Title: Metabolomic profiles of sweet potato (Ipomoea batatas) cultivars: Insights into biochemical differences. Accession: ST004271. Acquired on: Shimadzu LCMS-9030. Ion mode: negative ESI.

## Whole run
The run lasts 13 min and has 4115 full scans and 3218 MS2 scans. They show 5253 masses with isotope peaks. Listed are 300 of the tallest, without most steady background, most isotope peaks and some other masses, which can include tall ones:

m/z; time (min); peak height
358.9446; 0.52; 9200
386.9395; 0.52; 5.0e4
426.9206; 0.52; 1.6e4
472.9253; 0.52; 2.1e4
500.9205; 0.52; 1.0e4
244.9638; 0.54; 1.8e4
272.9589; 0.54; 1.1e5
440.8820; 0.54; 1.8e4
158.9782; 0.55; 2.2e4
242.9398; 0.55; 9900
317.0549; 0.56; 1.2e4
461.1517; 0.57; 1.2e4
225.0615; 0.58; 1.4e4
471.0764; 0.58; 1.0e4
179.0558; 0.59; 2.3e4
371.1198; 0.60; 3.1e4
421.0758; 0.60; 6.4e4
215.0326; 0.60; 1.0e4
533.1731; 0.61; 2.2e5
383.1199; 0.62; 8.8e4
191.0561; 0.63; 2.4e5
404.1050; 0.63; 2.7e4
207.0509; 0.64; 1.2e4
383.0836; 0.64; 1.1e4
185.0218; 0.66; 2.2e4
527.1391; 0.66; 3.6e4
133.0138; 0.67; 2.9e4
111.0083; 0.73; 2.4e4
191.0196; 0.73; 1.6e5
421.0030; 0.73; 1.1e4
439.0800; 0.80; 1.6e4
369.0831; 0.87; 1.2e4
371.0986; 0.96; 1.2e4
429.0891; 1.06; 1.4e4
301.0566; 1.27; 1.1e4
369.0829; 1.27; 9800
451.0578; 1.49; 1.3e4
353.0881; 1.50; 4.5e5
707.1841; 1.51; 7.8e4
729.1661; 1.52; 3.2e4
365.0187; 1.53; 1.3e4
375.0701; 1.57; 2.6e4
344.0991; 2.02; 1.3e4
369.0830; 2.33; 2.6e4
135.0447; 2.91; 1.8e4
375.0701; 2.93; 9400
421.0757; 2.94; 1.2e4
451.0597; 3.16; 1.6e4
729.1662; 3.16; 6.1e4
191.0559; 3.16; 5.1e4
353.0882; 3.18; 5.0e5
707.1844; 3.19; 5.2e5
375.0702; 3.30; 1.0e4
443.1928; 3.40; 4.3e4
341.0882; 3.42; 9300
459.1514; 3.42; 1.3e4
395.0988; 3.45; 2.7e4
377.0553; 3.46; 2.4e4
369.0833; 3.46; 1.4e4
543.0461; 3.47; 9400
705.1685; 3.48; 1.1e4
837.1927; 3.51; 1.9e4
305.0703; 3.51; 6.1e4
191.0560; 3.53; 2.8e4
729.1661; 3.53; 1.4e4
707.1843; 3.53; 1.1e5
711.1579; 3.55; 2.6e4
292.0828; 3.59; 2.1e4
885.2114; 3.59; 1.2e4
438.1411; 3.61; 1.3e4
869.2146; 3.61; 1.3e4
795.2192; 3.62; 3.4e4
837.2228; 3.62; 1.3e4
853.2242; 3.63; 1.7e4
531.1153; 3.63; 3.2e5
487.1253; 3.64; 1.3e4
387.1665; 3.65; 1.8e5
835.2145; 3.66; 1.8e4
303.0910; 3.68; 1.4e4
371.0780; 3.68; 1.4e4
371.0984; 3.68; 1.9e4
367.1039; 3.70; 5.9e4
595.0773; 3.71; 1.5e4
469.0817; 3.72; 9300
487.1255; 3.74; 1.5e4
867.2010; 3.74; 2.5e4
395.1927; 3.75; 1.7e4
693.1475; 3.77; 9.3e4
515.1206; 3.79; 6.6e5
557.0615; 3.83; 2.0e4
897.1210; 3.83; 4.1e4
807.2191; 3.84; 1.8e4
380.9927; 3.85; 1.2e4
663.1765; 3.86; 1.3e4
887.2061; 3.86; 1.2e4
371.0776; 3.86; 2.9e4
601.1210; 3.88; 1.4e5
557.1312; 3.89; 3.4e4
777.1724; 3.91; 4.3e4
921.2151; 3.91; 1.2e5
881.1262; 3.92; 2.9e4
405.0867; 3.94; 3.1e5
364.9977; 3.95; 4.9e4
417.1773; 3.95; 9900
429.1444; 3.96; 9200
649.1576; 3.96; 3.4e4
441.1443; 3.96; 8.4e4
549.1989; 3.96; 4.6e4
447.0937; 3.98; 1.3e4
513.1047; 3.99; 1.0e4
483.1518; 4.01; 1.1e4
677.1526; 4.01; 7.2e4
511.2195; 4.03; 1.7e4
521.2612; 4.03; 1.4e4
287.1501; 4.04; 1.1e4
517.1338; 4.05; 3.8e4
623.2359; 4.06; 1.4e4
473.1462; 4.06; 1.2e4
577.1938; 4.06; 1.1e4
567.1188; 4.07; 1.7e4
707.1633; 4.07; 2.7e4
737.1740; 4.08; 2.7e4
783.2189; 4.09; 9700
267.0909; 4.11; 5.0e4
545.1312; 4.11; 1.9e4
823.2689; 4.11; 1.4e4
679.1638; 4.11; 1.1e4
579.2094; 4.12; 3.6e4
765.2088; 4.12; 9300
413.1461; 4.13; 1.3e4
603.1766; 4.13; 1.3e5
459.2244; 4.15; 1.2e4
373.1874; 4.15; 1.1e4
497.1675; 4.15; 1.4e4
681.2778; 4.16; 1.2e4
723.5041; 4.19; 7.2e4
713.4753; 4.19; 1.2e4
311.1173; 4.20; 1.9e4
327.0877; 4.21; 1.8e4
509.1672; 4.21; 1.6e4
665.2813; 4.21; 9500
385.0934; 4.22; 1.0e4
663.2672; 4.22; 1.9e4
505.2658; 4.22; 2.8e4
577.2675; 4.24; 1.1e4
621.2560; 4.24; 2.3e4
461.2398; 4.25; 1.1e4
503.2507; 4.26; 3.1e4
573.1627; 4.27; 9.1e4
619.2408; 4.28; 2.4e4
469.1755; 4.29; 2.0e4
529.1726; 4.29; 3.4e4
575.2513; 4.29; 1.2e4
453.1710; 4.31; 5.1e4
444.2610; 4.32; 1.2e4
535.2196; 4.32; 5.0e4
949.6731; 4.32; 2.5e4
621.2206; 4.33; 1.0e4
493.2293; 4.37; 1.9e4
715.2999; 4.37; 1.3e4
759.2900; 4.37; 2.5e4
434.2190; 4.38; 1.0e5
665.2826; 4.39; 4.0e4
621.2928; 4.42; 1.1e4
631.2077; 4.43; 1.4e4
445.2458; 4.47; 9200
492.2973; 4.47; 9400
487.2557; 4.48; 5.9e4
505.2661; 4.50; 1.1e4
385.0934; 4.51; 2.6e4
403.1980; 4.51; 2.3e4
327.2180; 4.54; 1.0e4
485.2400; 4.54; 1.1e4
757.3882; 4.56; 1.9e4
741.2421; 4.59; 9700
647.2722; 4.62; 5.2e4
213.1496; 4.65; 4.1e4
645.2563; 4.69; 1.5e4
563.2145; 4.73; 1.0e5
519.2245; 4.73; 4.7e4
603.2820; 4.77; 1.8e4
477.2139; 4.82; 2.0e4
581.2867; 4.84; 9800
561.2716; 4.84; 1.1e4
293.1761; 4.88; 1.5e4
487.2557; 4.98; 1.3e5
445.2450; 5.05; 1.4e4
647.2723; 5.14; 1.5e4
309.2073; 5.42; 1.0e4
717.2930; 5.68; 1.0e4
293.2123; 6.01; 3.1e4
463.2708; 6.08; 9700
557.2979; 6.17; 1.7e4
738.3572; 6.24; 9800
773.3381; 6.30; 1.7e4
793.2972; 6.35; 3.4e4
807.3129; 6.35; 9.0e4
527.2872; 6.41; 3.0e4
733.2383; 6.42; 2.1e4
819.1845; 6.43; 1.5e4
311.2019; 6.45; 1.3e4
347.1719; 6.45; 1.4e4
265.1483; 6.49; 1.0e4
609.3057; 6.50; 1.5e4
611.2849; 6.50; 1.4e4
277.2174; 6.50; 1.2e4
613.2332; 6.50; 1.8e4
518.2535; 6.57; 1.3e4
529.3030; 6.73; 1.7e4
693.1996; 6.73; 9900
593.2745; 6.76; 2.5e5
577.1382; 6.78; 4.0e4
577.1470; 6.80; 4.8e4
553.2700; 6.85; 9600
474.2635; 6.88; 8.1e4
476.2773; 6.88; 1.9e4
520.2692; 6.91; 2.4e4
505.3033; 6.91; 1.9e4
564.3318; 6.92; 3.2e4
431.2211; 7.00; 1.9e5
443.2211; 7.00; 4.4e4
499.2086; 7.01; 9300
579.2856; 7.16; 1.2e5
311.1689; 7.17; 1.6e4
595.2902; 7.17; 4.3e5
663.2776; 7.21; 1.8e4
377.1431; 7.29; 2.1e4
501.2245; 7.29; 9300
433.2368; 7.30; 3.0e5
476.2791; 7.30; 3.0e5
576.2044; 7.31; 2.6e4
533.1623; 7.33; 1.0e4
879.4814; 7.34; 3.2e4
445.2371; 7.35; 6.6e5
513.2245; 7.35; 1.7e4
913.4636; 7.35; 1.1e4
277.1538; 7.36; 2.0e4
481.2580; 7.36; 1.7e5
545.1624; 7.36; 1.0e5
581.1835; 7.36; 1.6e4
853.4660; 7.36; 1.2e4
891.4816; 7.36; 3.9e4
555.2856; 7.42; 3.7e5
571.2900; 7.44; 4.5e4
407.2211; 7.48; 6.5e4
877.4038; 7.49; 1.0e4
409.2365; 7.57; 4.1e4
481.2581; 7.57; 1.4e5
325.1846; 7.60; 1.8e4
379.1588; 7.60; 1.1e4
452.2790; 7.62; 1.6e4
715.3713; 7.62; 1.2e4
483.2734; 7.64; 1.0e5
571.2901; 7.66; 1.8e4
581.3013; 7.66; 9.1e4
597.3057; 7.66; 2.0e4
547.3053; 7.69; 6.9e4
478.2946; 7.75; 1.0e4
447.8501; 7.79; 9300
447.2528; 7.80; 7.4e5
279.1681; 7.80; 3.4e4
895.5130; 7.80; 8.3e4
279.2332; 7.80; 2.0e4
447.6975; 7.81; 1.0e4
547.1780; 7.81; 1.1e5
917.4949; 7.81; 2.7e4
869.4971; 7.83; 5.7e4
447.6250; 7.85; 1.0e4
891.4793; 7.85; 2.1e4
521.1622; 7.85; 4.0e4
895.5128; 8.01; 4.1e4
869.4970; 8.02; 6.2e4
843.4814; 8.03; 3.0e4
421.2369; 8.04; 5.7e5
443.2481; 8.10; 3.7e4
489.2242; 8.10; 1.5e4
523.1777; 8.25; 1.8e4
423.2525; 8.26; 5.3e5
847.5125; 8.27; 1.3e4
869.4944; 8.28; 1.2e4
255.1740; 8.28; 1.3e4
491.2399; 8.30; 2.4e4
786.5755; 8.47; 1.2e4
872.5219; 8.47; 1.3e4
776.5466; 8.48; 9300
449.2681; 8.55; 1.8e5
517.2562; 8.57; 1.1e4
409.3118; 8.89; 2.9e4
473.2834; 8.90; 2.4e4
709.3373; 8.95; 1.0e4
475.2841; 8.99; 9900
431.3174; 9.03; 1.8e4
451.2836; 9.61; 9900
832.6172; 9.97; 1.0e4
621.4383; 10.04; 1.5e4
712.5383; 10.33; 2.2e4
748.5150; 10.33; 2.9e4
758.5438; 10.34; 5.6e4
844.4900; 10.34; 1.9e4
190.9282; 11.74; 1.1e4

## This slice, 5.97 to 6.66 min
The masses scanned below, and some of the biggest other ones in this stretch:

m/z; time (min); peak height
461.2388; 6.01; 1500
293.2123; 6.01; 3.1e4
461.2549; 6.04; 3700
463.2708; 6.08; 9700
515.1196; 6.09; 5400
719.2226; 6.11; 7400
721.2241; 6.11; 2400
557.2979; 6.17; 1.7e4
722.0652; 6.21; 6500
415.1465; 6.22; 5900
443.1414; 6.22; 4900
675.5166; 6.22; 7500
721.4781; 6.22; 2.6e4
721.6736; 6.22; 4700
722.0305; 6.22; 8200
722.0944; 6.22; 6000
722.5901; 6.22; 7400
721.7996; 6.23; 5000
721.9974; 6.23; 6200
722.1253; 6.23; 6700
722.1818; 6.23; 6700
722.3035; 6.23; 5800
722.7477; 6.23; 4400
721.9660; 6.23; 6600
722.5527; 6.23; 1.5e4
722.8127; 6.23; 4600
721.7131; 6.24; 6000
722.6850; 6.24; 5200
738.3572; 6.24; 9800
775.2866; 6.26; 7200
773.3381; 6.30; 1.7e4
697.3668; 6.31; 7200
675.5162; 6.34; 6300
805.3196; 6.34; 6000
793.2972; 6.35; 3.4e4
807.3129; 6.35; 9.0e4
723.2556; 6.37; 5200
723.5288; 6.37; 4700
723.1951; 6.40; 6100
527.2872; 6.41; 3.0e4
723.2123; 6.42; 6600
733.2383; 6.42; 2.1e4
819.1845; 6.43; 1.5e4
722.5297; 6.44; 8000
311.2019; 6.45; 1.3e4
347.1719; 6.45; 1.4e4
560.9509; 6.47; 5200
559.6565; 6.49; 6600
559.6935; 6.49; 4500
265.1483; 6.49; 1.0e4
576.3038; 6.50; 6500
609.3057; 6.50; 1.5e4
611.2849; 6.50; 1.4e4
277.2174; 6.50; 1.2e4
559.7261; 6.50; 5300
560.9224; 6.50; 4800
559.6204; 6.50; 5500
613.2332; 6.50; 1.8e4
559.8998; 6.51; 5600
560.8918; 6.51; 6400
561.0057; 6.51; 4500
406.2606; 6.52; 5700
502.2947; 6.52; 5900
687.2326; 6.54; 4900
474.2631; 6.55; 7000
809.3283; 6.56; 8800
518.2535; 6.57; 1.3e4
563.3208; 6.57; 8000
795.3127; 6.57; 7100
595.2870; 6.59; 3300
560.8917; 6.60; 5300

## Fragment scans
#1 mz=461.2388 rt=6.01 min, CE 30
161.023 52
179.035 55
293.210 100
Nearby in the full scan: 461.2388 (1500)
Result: Ion formula probably C22H37O10-. A better scan would help confirm this. Estimated probability 0.90.
Peak assignments:
- m/z 161.023 C9H5O3-
- m/z 179.035 C9H7O4-

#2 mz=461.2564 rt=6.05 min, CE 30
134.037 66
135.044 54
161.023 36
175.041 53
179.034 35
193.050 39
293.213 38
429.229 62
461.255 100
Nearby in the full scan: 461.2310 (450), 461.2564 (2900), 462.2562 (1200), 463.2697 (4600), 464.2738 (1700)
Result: Ion formula probably C26H37O7-. Estimated probability 0.51.
Peak assignments:
- m/z 134.037 C8H6O2-•
- m/z 175.041 C10H7O3-
- m/z 193.050 C10H9O4-
- m/z 293.213 C18H29O3-
- m/z 429.229 C25H33O6- (loss of CH4O)
- m/z 461.255 C26H37O7- precursor

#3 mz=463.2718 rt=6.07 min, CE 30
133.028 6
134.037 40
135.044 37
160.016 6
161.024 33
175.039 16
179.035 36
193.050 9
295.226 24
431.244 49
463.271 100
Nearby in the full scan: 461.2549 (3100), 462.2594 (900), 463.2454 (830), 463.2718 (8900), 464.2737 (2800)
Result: Ion formula probably C26H39O7-. A better scan would help confirm this. Estimated probability 0.80.
Peak assignments:
- m/z 134.037 C8H6O2-•
- m/z 135.044 C8H7O2-
- m/z 161.024 C9H5O3-
- m/z 175.039 C10H7O3-
- m/z 179.035 C9H7O4-
- m/z 193.050 C10H9O4-
- m/z 295.226 C18H31O3-
- m/z 431.244 C25H35O6- (loss of CH4O)
- m/z 463.271 C26H39O7- precursor

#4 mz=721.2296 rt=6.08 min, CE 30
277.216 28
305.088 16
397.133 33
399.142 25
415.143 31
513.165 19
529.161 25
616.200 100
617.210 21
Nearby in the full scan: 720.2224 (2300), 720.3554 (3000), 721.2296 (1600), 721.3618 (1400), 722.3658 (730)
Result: Tentative formulas, best first: C29H41N2O19- 0.19. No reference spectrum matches.

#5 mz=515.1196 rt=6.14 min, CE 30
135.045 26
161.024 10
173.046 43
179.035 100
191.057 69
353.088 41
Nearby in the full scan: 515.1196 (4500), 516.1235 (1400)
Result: Likely 3,4-di-O-caffeoylquinic acid, O=C(C=Cc1ccc(O)c(O)c1)OC1CC(O)(C(=O)O)CC(O)C1OC(=O)C=Cc1ccc(O)c(O)c1 (C25H24O12, [M-H]-). Estimated probability 0.70. Class: Organooxygen compounds.
Ranked candidates for C25H24O12 [M-H]-:
- 3,4-di-O-caffeoylquinic acid, O=C(C=Cc1ccc(O)c(O)c1)OC1CC(O)(C(=O)O)CC(O)C1OC(=O)C=Cc1ccc(O)c(O)c1, p=0.70
- Isochlorogenic acid A, O=C(C=Cc1ccc(O)c(O)c1)OC1CC(O)(C(=O)O)CC(OC(=O)C=Cc2ccc(O)c(O)c2)C1O, p=0.05
- something else, p=0.25
Peak assignments:
- m/z 135.045 C8H7O2- (*C=Cc1ccc(O)c(O)c1)
- m/z 161.024 C9H5O3- (*C(=O)C=Cc1ccc(O)c(O)c1)
- m/z 173.046 C7H9O5-
- m/z 179.035 C9H7O4- caffeate
- m/z 191.057 C7H11O6- quinate
- m/z 353.088 C16H17O9-

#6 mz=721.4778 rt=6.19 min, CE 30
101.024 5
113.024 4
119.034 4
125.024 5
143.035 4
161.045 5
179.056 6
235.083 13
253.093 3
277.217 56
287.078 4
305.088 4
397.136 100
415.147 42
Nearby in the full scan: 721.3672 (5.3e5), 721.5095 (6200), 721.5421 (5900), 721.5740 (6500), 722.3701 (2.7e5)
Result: Tentative formulas, best first: C36H70N2O10P- 0.21. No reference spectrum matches. The spectrum may be mixed.

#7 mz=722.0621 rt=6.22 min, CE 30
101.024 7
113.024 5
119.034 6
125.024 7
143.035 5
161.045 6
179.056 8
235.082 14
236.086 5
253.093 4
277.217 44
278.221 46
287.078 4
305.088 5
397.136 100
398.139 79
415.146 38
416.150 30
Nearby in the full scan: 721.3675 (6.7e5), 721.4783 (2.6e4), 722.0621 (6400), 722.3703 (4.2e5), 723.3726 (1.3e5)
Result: Low-mass fragments fit 113.024 C5H5O3-, 101.024 C4H5O3-. No formula scored well. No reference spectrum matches. The spectrum may be mixed.

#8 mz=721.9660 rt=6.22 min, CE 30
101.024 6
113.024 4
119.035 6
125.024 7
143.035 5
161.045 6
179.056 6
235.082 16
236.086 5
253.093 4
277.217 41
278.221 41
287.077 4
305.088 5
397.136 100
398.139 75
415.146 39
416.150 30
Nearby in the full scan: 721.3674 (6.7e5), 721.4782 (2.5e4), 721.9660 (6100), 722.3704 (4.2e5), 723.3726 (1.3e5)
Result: Reads as multiply charged ion. Another ion of the same compound would help confirm this. Estimated probability 0.90. The spectrum may be mixed.

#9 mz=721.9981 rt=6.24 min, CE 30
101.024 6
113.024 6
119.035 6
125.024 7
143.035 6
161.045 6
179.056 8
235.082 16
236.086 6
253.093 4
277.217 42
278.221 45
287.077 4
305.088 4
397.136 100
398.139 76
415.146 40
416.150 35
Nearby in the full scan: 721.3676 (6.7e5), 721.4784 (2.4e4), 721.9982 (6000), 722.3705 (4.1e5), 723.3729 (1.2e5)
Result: Low-mass fragments fit 113.024 C5H5O3-, 101.024 C4H5O3-. No formula scored well. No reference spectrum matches. The spectrum may be mixed.

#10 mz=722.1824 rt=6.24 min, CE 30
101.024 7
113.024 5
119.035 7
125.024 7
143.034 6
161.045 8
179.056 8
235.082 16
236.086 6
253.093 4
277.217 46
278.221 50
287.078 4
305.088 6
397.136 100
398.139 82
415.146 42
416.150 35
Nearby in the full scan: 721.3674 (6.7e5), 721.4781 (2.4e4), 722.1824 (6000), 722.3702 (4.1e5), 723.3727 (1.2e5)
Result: Reads as multiply charged ion. Another ion of the same compound would help confirm this. Estimated probability 0.90. The spectrum may be mixed.

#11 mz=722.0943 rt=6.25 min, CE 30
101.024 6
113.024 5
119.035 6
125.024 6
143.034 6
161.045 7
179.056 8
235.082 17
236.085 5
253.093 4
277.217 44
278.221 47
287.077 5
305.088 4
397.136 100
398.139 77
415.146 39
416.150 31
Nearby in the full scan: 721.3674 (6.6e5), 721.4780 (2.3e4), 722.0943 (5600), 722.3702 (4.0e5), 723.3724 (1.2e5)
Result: Low-mass fragments fit 125.024 C6H5O3-, 101.024 C4H5O3-. No formula scored well. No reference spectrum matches. The spectrum may be mixed.

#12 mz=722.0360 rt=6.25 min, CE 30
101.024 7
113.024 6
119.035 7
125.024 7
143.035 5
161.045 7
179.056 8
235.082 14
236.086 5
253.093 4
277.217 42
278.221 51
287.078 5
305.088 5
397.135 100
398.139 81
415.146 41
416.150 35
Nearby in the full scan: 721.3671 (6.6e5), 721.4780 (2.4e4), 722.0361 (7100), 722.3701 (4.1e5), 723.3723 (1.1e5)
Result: Low-mass fragments fit 113.024 C5H5O3-, 101.024 C4H5O3-. No formula scored well. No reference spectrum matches. The spectrum may be mixed.

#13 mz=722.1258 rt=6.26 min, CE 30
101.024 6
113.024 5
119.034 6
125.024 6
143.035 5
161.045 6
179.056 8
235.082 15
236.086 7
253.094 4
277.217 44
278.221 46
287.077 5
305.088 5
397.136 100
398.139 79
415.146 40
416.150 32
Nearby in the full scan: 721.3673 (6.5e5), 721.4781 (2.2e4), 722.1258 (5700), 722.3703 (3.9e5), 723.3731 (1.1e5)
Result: Reads as multiply charged ion. Another ion of the same compound would help confirm this. Estimated probability 0.90. The spectrum may be mixed.

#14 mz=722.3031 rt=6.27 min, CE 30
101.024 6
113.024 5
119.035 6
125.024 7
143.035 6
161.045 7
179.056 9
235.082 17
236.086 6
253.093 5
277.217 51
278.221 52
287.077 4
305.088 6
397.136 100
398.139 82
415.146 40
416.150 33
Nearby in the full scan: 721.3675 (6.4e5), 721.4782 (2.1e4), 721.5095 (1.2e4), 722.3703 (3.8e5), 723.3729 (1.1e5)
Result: Low-mass fragments fit 113.024 C5H5O3-, 101.024 C4H5O3-. No formula scored well. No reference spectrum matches. The spectrum may be mixed.

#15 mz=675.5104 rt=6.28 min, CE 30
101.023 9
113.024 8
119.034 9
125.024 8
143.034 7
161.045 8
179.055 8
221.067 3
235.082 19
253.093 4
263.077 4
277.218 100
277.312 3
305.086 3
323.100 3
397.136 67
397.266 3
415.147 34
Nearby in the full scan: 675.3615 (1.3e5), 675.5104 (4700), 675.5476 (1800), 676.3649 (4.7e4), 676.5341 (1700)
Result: Low-mass fragments fit 113.024 C5H5O3-, 101.023 C4H5O3-. No formula scored well. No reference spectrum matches. The spectrum may be mixed.

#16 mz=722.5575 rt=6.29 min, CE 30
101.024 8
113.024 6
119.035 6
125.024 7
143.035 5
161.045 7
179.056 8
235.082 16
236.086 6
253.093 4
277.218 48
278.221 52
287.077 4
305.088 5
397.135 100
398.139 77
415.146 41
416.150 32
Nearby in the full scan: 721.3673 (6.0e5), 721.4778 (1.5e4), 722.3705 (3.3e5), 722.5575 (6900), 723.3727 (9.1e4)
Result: Low-mass fragments fit 113.024 C5H5O3-, 101.024 C4H5O3-. No formula scored well. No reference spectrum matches. The spectrum may be mixed.

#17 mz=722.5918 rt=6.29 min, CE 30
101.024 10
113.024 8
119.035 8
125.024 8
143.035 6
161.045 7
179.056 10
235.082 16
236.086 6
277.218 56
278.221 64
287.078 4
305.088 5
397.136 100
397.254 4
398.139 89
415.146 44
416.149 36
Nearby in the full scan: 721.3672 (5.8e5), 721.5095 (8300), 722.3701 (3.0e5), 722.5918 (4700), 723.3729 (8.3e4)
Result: Low-mass fragments fit 113.024 C5H5O3-, 101.024 C4H5O3-. No formula scored well. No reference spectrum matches. The spectrum may be mixed.

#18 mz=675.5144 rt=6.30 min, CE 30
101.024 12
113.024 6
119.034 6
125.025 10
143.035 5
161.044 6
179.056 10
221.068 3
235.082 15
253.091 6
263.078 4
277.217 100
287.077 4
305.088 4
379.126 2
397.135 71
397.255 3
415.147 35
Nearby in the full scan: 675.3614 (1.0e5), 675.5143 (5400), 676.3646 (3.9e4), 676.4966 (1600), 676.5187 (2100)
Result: Low-mass fragments fit 125.025 C6H5O3-, 113.024 C5H5O3-, 101.024 C4H5O3-. No formula scored well. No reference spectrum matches. The spectrum may be mixed.

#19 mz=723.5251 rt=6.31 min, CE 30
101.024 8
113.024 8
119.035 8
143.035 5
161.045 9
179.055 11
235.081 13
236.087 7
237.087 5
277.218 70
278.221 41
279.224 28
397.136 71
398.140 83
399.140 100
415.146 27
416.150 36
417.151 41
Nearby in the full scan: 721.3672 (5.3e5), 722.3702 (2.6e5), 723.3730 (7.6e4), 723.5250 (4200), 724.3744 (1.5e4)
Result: Low-mass fragments fit 113.024 C5H5O3-, 101.024 C4H5O3-. No formula scored well. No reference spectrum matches. The spectrum may be mixed.

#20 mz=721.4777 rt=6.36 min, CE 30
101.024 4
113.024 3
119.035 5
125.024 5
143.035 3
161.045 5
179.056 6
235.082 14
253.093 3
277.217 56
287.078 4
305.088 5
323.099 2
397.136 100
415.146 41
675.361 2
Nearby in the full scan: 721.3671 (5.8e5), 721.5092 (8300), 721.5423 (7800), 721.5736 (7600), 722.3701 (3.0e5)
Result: Tentative formulas, best first: C36H70N2O10P- 0.22. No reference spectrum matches. The spectrum may be mixed.

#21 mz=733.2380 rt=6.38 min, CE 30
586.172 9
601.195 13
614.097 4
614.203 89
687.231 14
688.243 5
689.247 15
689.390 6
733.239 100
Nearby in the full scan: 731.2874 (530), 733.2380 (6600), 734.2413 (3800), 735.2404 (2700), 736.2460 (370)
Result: Precursor loses CO2 to 689.247, CH2O2 to 687.231, C5H8O4 to 601.195. Tentative formulas, best first: C46H38O7P- 0.20; C28H45O22- 0.18; C35H42ClN2O13- 0.08. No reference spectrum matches.

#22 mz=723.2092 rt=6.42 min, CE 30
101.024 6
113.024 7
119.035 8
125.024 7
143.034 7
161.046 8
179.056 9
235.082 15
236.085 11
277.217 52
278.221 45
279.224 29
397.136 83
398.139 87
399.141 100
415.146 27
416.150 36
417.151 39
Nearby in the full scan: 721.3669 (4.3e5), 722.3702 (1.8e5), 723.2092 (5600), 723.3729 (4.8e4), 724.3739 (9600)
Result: Low-mass fragments fit 113.024 C5H5O3-, 101.024 C4H5O3-. No formula scored well. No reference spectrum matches. The spectrum may be mixed.

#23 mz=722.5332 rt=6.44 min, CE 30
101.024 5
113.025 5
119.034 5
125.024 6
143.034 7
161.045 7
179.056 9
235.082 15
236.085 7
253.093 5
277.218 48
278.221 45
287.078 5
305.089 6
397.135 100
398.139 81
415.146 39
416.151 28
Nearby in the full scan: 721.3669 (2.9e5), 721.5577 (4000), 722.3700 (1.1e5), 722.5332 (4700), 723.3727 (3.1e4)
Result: Low-mass fragments fit 113.025 C5H5O3-, 101.024 C4H5O3-. No formula scored well. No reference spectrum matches. The spectrum may be mixed.

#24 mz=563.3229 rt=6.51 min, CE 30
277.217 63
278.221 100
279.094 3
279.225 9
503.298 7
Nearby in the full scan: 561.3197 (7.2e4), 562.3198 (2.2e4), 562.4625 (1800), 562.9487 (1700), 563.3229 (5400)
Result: Tentative formulas, best first: C25H48N4O8P- 0.14. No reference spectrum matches. The spectrum may be mixed.

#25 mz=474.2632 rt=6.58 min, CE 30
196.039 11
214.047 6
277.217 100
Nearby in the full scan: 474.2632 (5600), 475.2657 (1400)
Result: Likely the lipid LPE 18:3 (C23H42NO7P, [M-H]-). Estimated probability 0.87.
Peak assignments:
- m/z 277.217 C18H29O2-

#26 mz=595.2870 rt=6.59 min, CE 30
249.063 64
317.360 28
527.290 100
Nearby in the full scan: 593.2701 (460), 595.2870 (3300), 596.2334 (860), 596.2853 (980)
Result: Ion formula C27H48O12P-; adduct and structure open. A better scan would help confirm this.

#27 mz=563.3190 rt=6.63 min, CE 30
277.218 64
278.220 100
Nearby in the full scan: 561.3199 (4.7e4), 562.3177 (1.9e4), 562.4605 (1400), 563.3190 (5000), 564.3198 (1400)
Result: Ion formula C27H49NO9P-; adduct and structure open. What was isolated is the M+1 isotope of that ion. The spectrum may be mixed.

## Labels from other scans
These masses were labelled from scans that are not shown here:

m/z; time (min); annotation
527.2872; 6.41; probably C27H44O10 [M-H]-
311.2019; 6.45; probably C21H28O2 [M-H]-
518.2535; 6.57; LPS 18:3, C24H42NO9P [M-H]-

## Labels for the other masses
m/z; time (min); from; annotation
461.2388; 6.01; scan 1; tentatively C22H37O10-
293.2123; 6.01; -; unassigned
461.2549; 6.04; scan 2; tentatively C26H37O7-
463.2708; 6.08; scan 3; tentatively C26H39O7-
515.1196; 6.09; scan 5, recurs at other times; likely 3,4-di-O-caffeoylquinic acid, C25H24O12 [M-H]- (perhaps background, or a peak's tail)
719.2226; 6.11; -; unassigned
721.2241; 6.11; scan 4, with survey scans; probably an isotope peak of 719.2226
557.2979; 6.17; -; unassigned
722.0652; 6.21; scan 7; unassigned
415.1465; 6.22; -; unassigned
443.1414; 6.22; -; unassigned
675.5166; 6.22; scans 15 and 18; unassigned
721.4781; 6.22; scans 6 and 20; unassigned
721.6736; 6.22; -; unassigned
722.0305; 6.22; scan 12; unassigned
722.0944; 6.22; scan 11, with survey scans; probably an isotope peak of 721.7645
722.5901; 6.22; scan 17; unassigned
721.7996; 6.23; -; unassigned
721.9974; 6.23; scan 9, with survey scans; probably an isotope peak of 721.6736
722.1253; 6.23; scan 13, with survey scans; probably an isotope peak of 721.7996
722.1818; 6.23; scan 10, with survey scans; probably an isotope peak of 721.5093
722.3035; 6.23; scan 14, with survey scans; probably an isotope peak of 721.9660
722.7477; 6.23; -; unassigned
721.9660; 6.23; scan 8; probably a multiply charged ion
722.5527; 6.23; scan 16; unassigned
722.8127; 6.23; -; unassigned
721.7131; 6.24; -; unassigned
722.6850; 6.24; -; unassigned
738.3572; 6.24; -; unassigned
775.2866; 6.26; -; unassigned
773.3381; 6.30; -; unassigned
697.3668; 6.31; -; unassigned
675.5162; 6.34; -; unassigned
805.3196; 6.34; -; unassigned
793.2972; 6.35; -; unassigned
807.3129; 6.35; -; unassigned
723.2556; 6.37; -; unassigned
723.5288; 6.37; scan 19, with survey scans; probably an isotope peak of 723.1951
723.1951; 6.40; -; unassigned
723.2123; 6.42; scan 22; unassigned
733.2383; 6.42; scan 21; unassigned
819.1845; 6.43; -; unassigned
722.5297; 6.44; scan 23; unassigned
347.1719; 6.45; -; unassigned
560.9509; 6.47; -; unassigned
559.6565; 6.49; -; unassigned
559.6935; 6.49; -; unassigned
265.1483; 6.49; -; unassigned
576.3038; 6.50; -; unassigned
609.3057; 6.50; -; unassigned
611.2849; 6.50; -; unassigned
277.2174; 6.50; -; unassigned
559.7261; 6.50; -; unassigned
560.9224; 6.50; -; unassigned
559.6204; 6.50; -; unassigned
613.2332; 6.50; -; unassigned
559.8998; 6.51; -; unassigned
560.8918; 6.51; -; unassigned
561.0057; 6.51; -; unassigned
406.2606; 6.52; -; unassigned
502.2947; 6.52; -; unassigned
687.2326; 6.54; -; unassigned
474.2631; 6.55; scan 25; likely LPE 18:3, C23H42NO7P [M-H]-
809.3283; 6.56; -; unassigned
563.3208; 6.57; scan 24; unassigned
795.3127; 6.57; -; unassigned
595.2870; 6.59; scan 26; probably C27H48O12P-
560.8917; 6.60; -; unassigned